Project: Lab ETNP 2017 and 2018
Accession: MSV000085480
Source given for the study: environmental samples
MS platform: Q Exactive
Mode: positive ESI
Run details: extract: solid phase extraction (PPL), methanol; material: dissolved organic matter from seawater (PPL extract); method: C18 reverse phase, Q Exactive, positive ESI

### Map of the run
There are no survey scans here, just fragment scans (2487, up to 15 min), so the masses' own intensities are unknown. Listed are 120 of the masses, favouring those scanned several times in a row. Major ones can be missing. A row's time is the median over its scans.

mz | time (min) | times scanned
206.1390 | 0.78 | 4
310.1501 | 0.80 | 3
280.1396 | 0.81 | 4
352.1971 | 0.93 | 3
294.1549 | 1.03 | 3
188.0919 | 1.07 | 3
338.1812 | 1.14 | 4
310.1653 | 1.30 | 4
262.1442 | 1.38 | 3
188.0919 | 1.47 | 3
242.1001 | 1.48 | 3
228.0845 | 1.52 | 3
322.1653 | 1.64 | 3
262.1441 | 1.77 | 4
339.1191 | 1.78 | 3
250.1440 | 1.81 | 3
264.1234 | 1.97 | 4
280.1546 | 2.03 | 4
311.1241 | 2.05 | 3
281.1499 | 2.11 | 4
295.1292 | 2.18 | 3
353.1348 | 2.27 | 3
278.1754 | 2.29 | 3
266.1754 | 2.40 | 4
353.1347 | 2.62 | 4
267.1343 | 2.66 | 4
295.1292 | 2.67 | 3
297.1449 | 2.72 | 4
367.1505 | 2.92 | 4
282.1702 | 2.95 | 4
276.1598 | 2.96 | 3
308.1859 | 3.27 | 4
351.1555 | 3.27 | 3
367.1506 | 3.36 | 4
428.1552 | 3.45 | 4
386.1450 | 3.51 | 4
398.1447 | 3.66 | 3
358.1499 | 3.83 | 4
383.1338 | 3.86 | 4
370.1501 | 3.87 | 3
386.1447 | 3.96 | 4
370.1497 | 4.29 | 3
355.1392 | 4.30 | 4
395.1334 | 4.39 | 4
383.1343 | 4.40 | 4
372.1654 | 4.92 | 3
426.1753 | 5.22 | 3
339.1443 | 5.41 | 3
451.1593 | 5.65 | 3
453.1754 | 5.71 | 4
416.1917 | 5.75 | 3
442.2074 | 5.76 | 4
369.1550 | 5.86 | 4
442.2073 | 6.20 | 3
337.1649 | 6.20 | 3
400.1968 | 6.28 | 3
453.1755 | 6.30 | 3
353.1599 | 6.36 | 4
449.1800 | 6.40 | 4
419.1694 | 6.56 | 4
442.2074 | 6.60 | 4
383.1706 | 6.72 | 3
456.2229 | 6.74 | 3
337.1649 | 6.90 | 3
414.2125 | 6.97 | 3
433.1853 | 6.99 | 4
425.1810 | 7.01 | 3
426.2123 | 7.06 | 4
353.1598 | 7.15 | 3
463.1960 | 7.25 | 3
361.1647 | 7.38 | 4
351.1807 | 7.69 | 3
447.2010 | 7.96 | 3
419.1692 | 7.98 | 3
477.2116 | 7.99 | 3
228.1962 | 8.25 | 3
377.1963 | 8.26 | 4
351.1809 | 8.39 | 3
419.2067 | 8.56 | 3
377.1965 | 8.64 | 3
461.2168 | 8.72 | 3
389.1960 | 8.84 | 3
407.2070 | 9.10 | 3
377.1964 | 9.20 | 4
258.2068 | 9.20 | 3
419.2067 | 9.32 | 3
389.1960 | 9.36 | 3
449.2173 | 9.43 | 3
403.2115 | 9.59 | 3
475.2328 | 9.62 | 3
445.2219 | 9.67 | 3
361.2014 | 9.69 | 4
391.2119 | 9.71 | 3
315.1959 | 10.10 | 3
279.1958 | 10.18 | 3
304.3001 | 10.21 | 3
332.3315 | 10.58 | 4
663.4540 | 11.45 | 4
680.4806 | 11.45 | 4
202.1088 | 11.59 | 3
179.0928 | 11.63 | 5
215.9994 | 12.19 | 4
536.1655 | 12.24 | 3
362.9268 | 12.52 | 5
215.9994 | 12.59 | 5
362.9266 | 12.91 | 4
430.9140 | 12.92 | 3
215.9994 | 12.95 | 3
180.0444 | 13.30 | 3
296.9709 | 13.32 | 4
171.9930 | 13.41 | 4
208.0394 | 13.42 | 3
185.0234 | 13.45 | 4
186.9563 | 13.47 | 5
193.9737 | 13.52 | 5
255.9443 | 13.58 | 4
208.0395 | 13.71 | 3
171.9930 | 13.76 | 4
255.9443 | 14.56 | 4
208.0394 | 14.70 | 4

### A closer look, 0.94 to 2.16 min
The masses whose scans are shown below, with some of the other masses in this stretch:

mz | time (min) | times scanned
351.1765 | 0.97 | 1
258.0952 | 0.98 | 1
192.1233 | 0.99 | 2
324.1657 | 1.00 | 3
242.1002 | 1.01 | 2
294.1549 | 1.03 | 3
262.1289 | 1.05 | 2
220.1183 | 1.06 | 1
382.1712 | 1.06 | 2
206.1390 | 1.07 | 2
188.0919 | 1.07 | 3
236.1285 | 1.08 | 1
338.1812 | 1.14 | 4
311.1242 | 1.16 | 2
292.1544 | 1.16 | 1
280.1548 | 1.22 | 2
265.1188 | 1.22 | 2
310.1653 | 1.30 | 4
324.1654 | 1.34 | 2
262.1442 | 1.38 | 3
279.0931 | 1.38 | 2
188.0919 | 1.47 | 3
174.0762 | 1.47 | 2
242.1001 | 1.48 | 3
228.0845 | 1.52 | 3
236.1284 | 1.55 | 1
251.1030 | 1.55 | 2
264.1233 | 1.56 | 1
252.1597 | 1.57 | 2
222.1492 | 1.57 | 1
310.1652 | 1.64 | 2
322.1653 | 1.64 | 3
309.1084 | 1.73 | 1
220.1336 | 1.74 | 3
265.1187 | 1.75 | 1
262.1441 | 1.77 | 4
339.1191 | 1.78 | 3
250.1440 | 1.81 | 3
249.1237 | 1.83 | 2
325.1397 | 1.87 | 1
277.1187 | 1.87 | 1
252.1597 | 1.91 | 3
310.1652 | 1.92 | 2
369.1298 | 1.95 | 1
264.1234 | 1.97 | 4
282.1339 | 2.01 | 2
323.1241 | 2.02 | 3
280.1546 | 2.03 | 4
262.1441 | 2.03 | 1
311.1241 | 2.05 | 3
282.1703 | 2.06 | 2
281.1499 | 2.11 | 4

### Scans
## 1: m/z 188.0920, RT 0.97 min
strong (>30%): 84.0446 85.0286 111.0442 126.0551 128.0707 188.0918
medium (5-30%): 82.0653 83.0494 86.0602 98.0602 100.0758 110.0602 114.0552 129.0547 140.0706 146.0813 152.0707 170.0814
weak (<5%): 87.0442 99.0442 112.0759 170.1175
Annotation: Composition C8H14NO4+; not identified further. Class: Organooxygen compounds.
Peak formulas, by exact mass: 188.0918 = C8H14NO4+ (precursor); 170.0814 = C8H12NO3+ loss of H2O; 152.0707 = C8H10NO2+ loss of 2 H2O; 146.0813 = C6H12NO3+ loss of C2H2O; 140.0706 = C7H10NO2+ loss of CH4O2; 129.0547 = C6H9O3+ loss of C2H5NO; 128.0707 = C6H10NO2+ loss of C2H4O2; 126.0551 = C6H8NO2+ loss of C2H6O2; 114.0552 = C5H8NO2+ loss of C3H6O2; 111.0442 = C6H7O2+ loss of C2H7NO2; 110.0602 = C6H8NO+ loss of C2H6O3; 100.0758 = C5H10NO+ loss of C3H4O3; 98.0602 = C5H8NO+ loss of C3H6O3; 87.0442 = C4H7O2+; 86.0602 = C4H8NO+; 85.0286 = C4H5O2+; 84.0446 = C4H6NO+; 83.0494 = C5H7O+; 82.0653 = C5H8N+

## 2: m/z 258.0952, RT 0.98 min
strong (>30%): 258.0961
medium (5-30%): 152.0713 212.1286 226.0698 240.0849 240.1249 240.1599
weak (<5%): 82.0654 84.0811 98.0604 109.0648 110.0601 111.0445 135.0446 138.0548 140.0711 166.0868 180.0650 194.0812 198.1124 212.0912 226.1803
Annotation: Composition C9H17NNaO6+; not identified further. This ion alone may not settle the call.
Peak formulas, by exact mass: 258.0961 = C9H17NNaO6+ (precursor); 240.0849 = C9H15NNaO5+ loss of H2O; 226.0698 = C8H13NNaO5+ loss of CH4O; 180.0650 = C9H10NO3+; 166.0868 = C9H12NO2+; 152.0713 = C8H10NO2+; 140.0711 = C7H10NO2+; 138.0548 = C7H8NO2+; 135.0446 = C8H7O2+; 111.0445 = C6H7O2+; 110.0601 = C6H8NO+; 109.0648 = C7H9O+; 98.0604 = C5H8NO+; 84.0811 = C5H10N+; 82.0654 = C5H8N+

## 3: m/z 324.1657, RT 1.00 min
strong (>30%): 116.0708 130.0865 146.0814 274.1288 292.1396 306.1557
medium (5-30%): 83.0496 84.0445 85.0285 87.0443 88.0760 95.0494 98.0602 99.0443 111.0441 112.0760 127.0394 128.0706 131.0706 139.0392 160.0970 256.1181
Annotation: Composition C13H26NO8+; not identified further. Class: Organooxygen compounds.
Peak formulas, by exact mass: 306.1557 = C13H24NO7+ loss of H2O; 292.1396 = C12H22NO7+ loss of CH4O; 274.1288 = C12H20NO6+; 256.1181 = C12H18NO5+; 160.0970 = C7H14NO3+; 146.0814 = C6H12NO3+; 139.0392 = C7H7O3+; 131.0706 = C6H11O3+; 130.0865 = C6H12NO2+; 128.0706 = C6H10NO2+; 127.0394 = C6H7O3+; 116.0708 = C5H10NO2+; 112.0760 = C6H10NO+; 111.0441 = C6H7O2+; 99.0443 = C5H7O2+; 98.0602 = C5H8NO+; 95.0494 = C6H7O+; 88.0760 = C4H10NO+; 87.0443 = C4H7O2+; 85.0285 = C4H5O2+; 84.0445 = C4H6NO+; 83.0496 = C5H7O+

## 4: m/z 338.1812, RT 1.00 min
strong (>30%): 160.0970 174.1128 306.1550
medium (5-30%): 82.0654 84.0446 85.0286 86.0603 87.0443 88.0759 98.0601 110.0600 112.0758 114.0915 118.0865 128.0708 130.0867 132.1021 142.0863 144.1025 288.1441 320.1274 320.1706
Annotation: Composition C14H28NO8+; not identified further.
Peak formulas, by exact mass: 320.1706 = C14H26NO7+ loss of H2O; 306.1550 = C13H24NO7+ loss of CH4O; 288.1441 = C13H22NO6+; 174.1128 = C8H16NO3+; 160.0970 = C7H14NO3+; 144.1025 = C7H14NO2+; 142.0863 = C7H12NO2+; 132.1021 = C6H14NO2+; 130.0867 = C6H12NO2+; 128.0708 = C6H10NO2+; 118.0865 = C5H12NO2+; 114.0915 = C6H12NO+; 112.0758 = C6H10NO+; 110.0600 = C6H8NO+; 98.0601 = C5H8NO+; 88.0759 = C4H10NO+; 87.0443 = C4H7O2+; 86.0603 = C4H8NO+; 85.0286 = C4H5O2+; 84.0446 = C4H6NO+; 82.0654 = C5H8N+

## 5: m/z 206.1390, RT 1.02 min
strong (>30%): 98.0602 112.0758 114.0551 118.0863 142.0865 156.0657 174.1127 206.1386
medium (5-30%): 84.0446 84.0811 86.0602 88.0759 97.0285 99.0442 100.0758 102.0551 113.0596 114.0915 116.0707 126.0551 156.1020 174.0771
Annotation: Composition C9H20NO4+; not identified further.
Peak formulas, by exact mass: 206.1386 = C9H20NO4+ (precursor); 174.1127 = C8H16NO3+ loss of CH4O; 156.1020 = C8H14NO2+; 142.0865 = C7H12NO2+; 126.0551 = C6H8NO2+; 118.0863 = C5H12NO2+ loss of C4H8O2; 116.0707 = C5H10NO2+ loss of C4H10O2; 114.0915 = C6H12NO+ loss of C3H8O3; 113.0596 = C6H9O2+; 112.0758 = C6H10NO+; 102.0551 = C4H8NO2+; 100.0758 = C5H10NO+; 99.0442 = C5H7O2+; 98.0602 = C5H8NO+; 97.0285 = C5H5O2+; 88.0759 = C4H10NO+; 86.0602 = C4H8NO+; 84.0811 = C5H10N+; 84.0446 = C4H6NO+

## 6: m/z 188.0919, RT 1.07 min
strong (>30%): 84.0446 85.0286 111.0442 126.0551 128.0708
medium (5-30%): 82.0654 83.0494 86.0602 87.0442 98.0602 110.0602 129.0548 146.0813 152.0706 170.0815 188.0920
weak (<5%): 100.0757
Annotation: Composition C8H14NO4+; not identified further. Class: Organooxygen compounds. May be an in-source fragment.
Peak formulas, by exact mass: 188.0920 = C8H14NO4+ (precursor); 170.0815 = C8H12NO3+ loss of H2O; 152.0706 = C8H10NO2+ loss of 2 H2O; 146.0813 = C6H12NO3+ loss of C2H2O; 129.0548 = C6H9O3+ loss of C2H5NO; 128.0708 = C6H10NO2+ loss of C2H4O2; 126.0551 = C6H8NO2+ loss of C2H6O2; 111.0442 = C6H7O2+ loss of C2H7NO2; 110.0602 = C6H8NO+ loss of C2H6O3; 100.0757 = C5H10NO+ loss of C3H4O3; 98.0602 = C5H8NO+ loss of C3H6O3; 87.0442 = C4H7O2+; 86.0602 = C4H8NO+; 85.0286 = C4H5O2+; 84.0446 = C4H6NO+; 83.0494 = C5H7O+; 82.0654 = C5H8N+

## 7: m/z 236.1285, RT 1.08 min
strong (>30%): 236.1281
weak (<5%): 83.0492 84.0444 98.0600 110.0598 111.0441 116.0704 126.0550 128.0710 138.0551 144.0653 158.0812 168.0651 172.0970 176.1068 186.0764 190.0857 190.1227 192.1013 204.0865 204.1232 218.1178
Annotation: Composition C13H18NO3+; not identified further.
Peak formulas, by exact mass: 236.1281 = C13H18NO3+ (precursor); 218.1178 = C13H16NO2+ loss of H2O; 192.1013 = C11H14NO2+ loss of C2H4O; 190.1227 = C12H16NO+ loss of CH2O2; 190.0857 = C11H12NO2+ loss of C2H6O; 176.1068 = C11H14NO+ loss of C2H4O2; 172.0970 = C8H14NO3+ loss of C5H4; 168.0651 = C8H10NO3+ loss of C5H8; 158.0812 = C7H12NO3+ loss of C6H6; 144.0653 = C6H10NO3+ loss of C7H8; 138.0551 = C7H8NO2+ loss of C6H10O; 128.0710 = C6H10NO2+; 126.0550 = C6H8NO2+; 116.0704 = C5H10NO2+; 111.0441 = C6H7O2+; 110.0598 = C6H8NO+; 98.0600 = C5H8NO+; 84.0444 = C4H6NO+; 83.0492 = C5H7O+

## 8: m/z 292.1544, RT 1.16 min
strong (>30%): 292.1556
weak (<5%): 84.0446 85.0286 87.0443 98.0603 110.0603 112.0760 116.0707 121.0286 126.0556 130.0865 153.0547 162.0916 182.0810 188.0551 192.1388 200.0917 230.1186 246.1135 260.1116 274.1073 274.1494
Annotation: Composition C16H22NO4+; not identified further.
Peak formulas, by exact mass: 292.1556 = C16H22NO4+ (precursor); 246.1135 = C14H16NO3+ loss of C2H6O; 230.1186 = C14H16NO2+ loss of C2H6O2; 200.0917 = C9H14NO4+ loss of C7H8; 192.1388 = C12H18NO+; 182.0810 = C9H12NO3+; 162.0916 = C10H12NO+; 153.0547 = C8H9O3+; 130.0865 = C6H12NO2+; 126.0556 = C6H8NO2+; 121.0286 = C7H5O2+; 116.0707 = C5H10NO2+; 112.0760 = C6H10NO+; 110.0603 = C6H8NO+; 98.0603 = C5H8NO+; 87.0443 = C4H7O2+; 85.0286 = C4H5O2+; 84.0446 = C4H6NO+

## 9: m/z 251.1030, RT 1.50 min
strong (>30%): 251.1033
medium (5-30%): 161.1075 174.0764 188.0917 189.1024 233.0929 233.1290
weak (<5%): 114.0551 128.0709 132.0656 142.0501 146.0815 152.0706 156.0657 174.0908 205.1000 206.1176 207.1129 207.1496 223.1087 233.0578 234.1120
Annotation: Composition C12H15N2O4+; not identified further.
Peak formulas, by exact mass: 251.1033 = C12H15N2O4+ (precursor); 233.0929 = C12H13N2O3+ loss of H2O; 223.1087 = C11H15N2O3+ loss of CO; 207.1129 = C11H15N2O2+ loss of CO2; 189.1024 = C11H13N2O+ loss of CH2O3; 174.0908 = C11H12NO+ loss of CH3NO3; 174.0764 = C7H12NO4+ loss of C5H3N; 161.1075 = C10H13N2+ loss of C2H2O4; 156.0657 = C7H10NO3+ loss of C5H5NO; 152.0706 = C8H10NO2+ loss of C4H5NO2; 146.0815 = C6H12NO3+; 142.0501 = C6H8NO3+; 132.0656 = C5H10NO3+; 128.0709 = C6H10NO2+; 114.0551 = C5H8NO2+

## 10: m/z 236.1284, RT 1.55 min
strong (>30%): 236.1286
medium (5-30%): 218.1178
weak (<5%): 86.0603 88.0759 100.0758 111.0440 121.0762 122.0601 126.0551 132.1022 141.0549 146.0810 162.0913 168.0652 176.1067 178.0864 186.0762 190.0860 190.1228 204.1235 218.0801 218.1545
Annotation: Composition C13H18NO3+; not identified further.
Peak formulas, by exact mass: 236.1286 = C13H18NO3+ (precursor); 218.1178 = C13H16NO2+ loss of H2O; 190.1228 = C12H16NO+ loss of CH2O2; 190.0860 = C11H12NO2+ loss of C2H6O; 178.0864 = C10H12NO2+ loss of C3H6O; 176.1067 = C11H14NO+ loss of C2H4O2; 168.0652 = C8H10NO3+ loss of C5H8; 162.0913 = C10H12NO+ loss of C3H6O2; 146.0810 = C6H12NO3+ loss of C7H6; 141.0549 = C7H9O3+ loss of C6H9N; 132.1022 = C6H14NO2+; 126.0551 = C6H8NO2+; 122.0601 = C7H8NO+; 111.0440 = C6H7O2+; 100.0758 = C5H10NO+; 88.0759 = C4H10NO+; 86.0603 = C4H8NO+

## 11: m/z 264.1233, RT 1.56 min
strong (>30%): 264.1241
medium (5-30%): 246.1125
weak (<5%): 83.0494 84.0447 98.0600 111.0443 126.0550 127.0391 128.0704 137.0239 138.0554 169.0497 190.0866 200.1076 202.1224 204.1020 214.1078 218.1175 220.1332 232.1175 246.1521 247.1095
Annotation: Composition C14H18NO4+; not identified further.
Peak formulas, by exact mass: 264.1241 = C14H18NO4+ (precursor); 246.1125 = C14H16NO3+ loss of H2O; 220.1332 = C13H18NO2+ loss of CO2; 218.1175 = C13H16NO2+ loss of CH2O2; 214.1078 = C10H16NO4+ loss of C4H2; 204.1020 = C12H14NO2+ loss of C2H4O2; 202.1224 = C13H16NO+ loss of CH2O3; 200.1076 = C13H14NO+ loss of CH2O2 + H2O; 190.0866 = C11H12NO2+ loss of C3H6O2; 169.0497 = C8H9O4+ loss of C6H9N; 138.0554 = C7H8NO2+; 137.0239 = C7H5O3+; 128.0704 = C6H10NO2+; 127.0391 = C6H7O3+; 126.0550 = C6H8NO2+; 111.0443 = C6H7O2+; 98.0600 = C5H8NO+; 84.0447 = C4H6NO+; 83.0494 = C5H7O+

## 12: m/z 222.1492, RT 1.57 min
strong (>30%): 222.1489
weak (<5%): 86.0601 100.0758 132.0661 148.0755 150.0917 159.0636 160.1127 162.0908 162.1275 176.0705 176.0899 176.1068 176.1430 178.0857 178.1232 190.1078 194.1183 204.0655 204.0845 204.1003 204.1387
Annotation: Composition C13H20NO2+; not identified further.
Peak formulas, by exact mass: 222.1489 = C13H20NO2+ (precursor); 204.1387 = C13H18NO+ loss of H2O; 194.1183 = C11H16NO2+ loss of C2H4; 178.1232 = C11H16NO+ loss of C2H4O; 178.0857 = C10H12NO2+ loss of C3H8; 176.1430 = C12H18N+ loss of CH2O2; 176.1068 = C11H14NO+ loss of C2H6O; 162.1275 = C11H16N+ loss of C2H4O2; 162.0908 = C10H12NO+ loss of C3H8O; 160.1127 = C11H14N+ loss of C2H6O2; 150.0917 = C9H12NO+ loss of C4H8O; 148.0755 = C9H10NO+ loss of C4H10O; 100.0758 = C5H10NO+; 86.0601 = C4H8NO+

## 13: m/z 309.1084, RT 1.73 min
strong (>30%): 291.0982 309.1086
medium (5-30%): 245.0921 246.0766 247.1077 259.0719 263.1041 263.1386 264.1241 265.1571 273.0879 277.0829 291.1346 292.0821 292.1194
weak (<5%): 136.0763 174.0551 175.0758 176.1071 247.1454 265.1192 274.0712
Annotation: Composition C14H17N2O6+; not identified further.
Peak formulas, by exact mass: 309.1086 = C14H17N2O6+ (precursor); 292.0821 = C14H14NO6+ loss of NH3; 291.0982 = C14H15N2O5+ loss of H2O; 277.0829 = C13H13N2O5+ loss of CH4O; 274.0712 = C14H12NO5+ loss of H2O + NH3; 273.0879 = C14H13N2O4+ loss of 2 H2O; 265.1192 = C13H17N2O4+ loss of CO2; 259.0719 = C13H11N2O4+; 247.1077 = C13H15N2O3+ loss of CH2O3; 246.0766 = C13H12NO4+ loss of CH5NO2; 245.0921 = C13H13N2O3+ loss of CH2O2 + H2O; 176.1071 = C11H14NO+; 175.0758 = C11H11O2+; 174.0551 = C10H8NO2+; 136.0763 = C8H10NO+

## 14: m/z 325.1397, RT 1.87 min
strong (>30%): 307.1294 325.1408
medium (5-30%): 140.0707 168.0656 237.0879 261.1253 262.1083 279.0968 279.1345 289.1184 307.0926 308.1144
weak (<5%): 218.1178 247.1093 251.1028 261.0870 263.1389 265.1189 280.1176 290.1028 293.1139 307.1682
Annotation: Likely formula C15H20N2O6 ([M+H]+, ion C15H21N2O6+).
Peak formulas, by exact mass: 325.1408 = C15H21N2O6+ (precursor); 308.1144 = C15H18NO6+ loss of NH3; 307.1294 = C15H19N2O5+ loss of H2O; 293.1139 = C14H17N2O5+ loss of CH4O; 290.1028 = C15H16NO5+ loss of H2O + NH3; 289.1184 = C15H17N2O4+ loss of 2 H2O; 280.1176 = C14H18NO5+ loss of CH3NO; 279.1345 = C14H19N2O4+ loss of CH2O2; 265.1189 = C13H17N2O4+ loss of C2H4O2; 263.1389 = C14H19N2O3+ loss of CH2O3; 262.1083 = C14H16NO4+ loss of CH5NO2; 261.0870 = C13H13N2O4+; 251.1028 = C12H15N2O4+ loss of C3H6O2; 237.0879 = C11H13N2O4+ loss of C4H8O2; 218.1178 = C13H16NO2+; 168.0656 = C8H10NO3+; 140.0707 = C7H10NO2+

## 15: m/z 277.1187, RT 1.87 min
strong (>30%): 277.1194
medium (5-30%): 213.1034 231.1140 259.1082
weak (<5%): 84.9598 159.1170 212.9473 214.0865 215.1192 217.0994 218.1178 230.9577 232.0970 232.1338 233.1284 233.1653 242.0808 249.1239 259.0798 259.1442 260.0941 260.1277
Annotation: Composition C14H17N2O4+; not identified further.
Peak formulas, by exact mass: 277.1194 = C14H17N2O4+ (precursor); 259.1082 = C14H15N2O3+ loss of H2O; 249.1239 = C13H17N2O3+ loss of CO; 242.0808 = C14H12NO3+ loss of H2O + NH3; 233.1284 = C13H17N2O2+ loss of CO2; 232.0970 = C13H14NO3+ loss of CH3NO; 231.1140 = C13H15N2O2+ loss of CH2O2; 218.1178 = C13H16NO2+ loss of CHNO2; 214.0865 = C13H12NO2+ loss of CH5NO2; 213.1034 = C13H13N2O+ loss of CH2O2 + H2O; 159.1170 = C12H15+

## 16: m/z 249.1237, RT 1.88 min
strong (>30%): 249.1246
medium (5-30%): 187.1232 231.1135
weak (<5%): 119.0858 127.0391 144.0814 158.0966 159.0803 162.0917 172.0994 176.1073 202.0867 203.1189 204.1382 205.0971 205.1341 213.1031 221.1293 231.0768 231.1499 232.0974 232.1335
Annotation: Composition C13H17N2O3+; not identified further.
Peak formulas, by exact mass: 249.1246 = C13H17N2O3+ (precursor); 232.0974 = C13H14NO3+ loss of NH3; 231.1135 = C13H15N2O2+ loss of H2O; 221.1293 = C12H17N2O2+ loss of CO; 213.1031 = C13H13N2O+ loss of 2 H2O; 205.1341 = C12H17N2O+ loss of CO2; 205.0971 = C11H13N2O2+ loss of C2H4O; 203.1189 = C12H15N2O+ loss of CH2O2; 202.0867 = C12H12NO2+ loss of CH5NO; 187.1232 = C12H15N2+ loss of CH2O3; 176.1073 = C11H14NO+ loss of C2H3NO2; 172.0994 = C11H12N2+•; 162.0917 = C10H12NO+ loss of C3H5NO2; 159.0803 = C11H11O+ loss of C2H6N2O2; 158.0966 = C11H12N+ loss of C2H5NO3; 144.0814 = C10H10N+; 127.0391 = C6H7O3+; 119.0858 = C9H11+

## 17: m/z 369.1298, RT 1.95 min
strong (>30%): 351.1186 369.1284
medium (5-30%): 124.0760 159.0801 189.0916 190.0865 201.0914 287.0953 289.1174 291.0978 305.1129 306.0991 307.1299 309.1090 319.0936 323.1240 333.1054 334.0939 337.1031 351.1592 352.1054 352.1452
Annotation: Composition C16H21N2O8+; not identified further.
Peak formulas, by exact mass: 369.1284 = C16H21N2O8+ (precursor); 351.1186 = C16H19N2O7+ loss of H2O; 337.1031 = C15H17N2O7+ loss of CH4O; 323.1240 = C15H19N2O6+ loss of CH2O2; 319.0936 = C15H15N2O6+; 309.1090 = C14H17N2O6+ loss of C2H4O2; 307.1299 = C15H19N2O5+ loss of CH2O3; 305.1129 = C15H17N2O5+ loss of CH2O2 + H2O; 291.0978 = C14H15N2O5+ loss of C2H6O3; 201.0914 = C13H13O2+; 190.0865 = C11H12NO2+; 189.0916 = C12H13O2+; 159.0801 = C11H11O+; 124.0760 = C7H10NO+

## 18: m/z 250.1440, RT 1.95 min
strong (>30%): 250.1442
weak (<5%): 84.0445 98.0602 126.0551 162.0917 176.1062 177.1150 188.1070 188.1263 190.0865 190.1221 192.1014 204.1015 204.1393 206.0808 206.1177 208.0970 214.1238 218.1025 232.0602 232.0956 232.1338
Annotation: Composition C14H20NO3+; not identified further.
Peak formulas, by exact mass: 250.1442 = C14H20NO3+ (precursor); 232.1338 = C14H18NO2+ loss of H2O; 214.1238 = C14H16NO+ loss of 2 H2O; 208.0970 = C11H14NO3+ loss of C3H6; 206.1177 = C12H16NO2+ loss of C2H4O; 206.0808 = C11H12NO3+ loss of C3H8; 204.1393 = C13H18NO+ loss of CH2O2; 204.1015 = C12H14NO2+ loss of C2H6O; 192.1014 = C11H14NO2+ loss of C3H6O; 190.1221 = C12H16NO+ loss of C2H4O2; 190.0865 = C11H12NO2+ loss of C3H8O; 188.1070 = C12H14NO+ loss of C2H6O2; 162.0917 = C10H12NO+ loss of C4H8O2; 126.0551 = C6H8NO2+; 98.0602 = C5H8NO+; 84.0445 = C4H6NO+

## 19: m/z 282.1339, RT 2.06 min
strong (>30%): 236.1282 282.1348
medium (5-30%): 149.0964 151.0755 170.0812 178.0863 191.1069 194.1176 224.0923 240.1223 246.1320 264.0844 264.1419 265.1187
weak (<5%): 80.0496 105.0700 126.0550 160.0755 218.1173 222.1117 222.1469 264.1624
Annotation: Likely formula C14H19NO5 ([M+H]+, ion C14H20NO5+).
Peak formulas, by exact mass: 282.1348 = C14H20NO5+ (precursor); 236.1282 = C13H18NO3+ loss of CH2O2; 224.0923 = C11H14NO4+ loss of C3H6O; 218.1173 = C13H16NO2+ loss of CH2O2 + H2O; 194.1176 = C11H16NO2+ loss of C3H4O3; 191.1069 = C12H15O2+ loss of C2H5NO3; 178.0863 = C10H12NO2+; 170.0812 = C8H12NO3+; 160.0755 = C10H10NO+; 151.0755 = C9H11O2+; 149.0964 = C10H13O+; 126.0550 = C6H8NO2+; 105.0700 = C8H9+; 80.0496 = C5H6N+

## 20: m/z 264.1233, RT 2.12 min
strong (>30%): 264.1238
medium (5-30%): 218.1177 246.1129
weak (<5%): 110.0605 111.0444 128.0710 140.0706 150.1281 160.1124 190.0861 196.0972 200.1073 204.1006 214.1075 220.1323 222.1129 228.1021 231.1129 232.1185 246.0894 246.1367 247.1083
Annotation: Composition C14H18NO4+; not identified further.
Peak formulas, by exact mass: 264.1238 = C14H18NO4+ (precursor); 246.1129 = C14H16NO3+ loss of H2O; 228.1021 = C14H14NO2+ loss of 2 H2O; 222.1129 = C12H16NO3+ loss of C2H2O; 218.1177 = C13H16NO2+ loss of CH2O2; 214.1075 = C10H16NO4+ loss of C4H2; 200.1073 = C13H14NO+ loss of CH2O2 + H2O; 196.0972 = C10H14NO3+ loss of C4H4O; 190.0861 = C11H12NO2+ loss of C3H6O2; 160.1124 = C11H14N+; 150.1281 = C10H16N+; 140.0706 = C7H10NO2+; 128.0710 = C6H10NO2+; 111.0444 = C6H7O2+; 110.0605 = C6H8NO+

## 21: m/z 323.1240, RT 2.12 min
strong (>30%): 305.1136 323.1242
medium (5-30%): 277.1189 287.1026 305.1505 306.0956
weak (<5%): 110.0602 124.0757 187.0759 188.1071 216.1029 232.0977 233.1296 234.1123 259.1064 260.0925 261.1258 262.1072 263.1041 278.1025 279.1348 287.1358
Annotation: Composition C15H19N2O6+; not identified further.
Peak formulas, by exact mass: 323.1242 = C15H19N2O6+ (precursor); 305.1136 = C15H17N2O5+ loss of H2O; 287.1026 = C15H15N2O4+ loss of 2 H2O; 279.1348 = C14H19N2O4+ loss of CO2; 278.1025 = C14H16NO5+ loss of CH3NO; 277.1189 = C14H17N2O4+ loss of CH2O2; 262.1072 = C14H16NO4+ loss of CH3NO2; 260.0925 = C14H14NO4+ loss of CH5NO2; 259.1064 = C11H17NO6+•; 234.1123 = C13H16NO3+ loss of C2H3NO3; 233.1296 = C13H17N2O2+ loss of C2H2O4; 232.0977 = C13H14NO3+ loss of C2H5NO3; 216.1029 = C13H14NO2+; 188.1071 = C12H14NO+; 187.0759 = C12H11O2+; 124.0757 = C7H10NO+; 110.0602 = C6H8NO+

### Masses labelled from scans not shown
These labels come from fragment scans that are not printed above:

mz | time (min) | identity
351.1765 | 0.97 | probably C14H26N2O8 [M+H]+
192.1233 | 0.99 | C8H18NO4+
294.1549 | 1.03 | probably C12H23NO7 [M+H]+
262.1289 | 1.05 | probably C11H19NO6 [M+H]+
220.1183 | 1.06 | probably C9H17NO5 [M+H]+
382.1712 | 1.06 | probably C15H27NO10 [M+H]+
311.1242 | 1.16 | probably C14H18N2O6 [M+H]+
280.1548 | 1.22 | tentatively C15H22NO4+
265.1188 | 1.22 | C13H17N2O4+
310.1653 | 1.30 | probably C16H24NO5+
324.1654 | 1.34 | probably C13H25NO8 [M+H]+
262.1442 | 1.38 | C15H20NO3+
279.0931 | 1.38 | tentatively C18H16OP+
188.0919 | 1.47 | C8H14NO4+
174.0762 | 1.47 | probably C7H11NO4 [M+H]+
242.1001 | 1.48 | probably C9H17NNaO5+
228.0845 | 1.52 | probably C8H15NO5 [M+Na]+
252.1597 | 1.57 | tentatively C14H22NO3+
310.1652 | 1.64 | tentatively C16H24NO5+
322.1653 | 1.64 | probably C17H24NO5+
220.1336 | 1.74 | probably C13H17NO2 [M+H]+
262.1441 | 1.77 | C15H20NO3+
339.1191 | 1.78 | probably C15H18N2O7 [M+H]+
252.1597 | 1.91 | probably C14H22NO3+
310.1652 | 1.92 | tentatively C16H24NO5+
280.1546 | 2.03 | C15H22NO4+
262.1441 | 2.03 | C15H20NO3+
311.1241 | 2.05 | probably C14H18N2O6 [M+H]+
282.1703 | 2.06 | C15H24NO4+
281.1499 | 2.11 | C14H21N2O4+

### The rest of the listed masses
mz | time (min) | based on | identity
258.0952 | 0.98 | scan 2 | probably C9H17NNaO6+
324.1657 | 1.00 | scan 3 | C13H26NO8+
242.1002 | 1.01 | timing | probably [M+Na]+ of the molecule that gives 220.1183 (C9H17NO5)
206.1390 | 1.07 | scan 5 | C9H20NO4+
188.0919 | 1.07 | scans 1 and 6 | C8H14NO4+
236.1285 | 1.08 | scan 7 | C13H18NO3+
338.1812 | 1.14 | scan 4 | C14H28NO8+
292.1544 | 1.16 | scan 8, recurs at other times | C16H22NO4+ (perhaps background, or a peak's tail)
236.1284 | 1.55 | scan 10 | C13H18NO3+
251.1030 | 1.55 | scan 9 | C12H15N2O4+
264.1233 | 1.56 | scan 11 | C14H18NO4+
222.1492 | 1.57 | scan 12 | C13H20NO2+
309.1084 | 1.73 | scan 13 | C14H17N2O6+
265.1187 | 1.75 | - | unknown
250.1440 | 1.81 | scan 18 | C14H20NO3+
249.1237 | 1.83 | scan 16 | C13H17N2O3+
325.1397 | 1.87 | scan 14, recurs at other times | probably C15H20N2O6 [M+H]+ (perhaps background, or a peak's tail)
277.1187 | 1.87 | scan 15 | C14H17N2O4+
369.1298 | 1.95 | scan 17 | C16H21N2O8+
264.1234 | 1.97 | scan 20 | C14H18NO4+
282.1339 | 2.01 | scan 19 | probably C14H19NO5 [M+H]+
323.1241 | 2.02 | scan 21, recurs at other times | C15H19N2O6+ (perhaps background, or a peak's tail)

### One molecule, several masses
- At 1.06 min, 2 masses probably come from one molecule, C9H17NO5: 220.1183 [M+H]+ and 242.1002 [M+Na]+.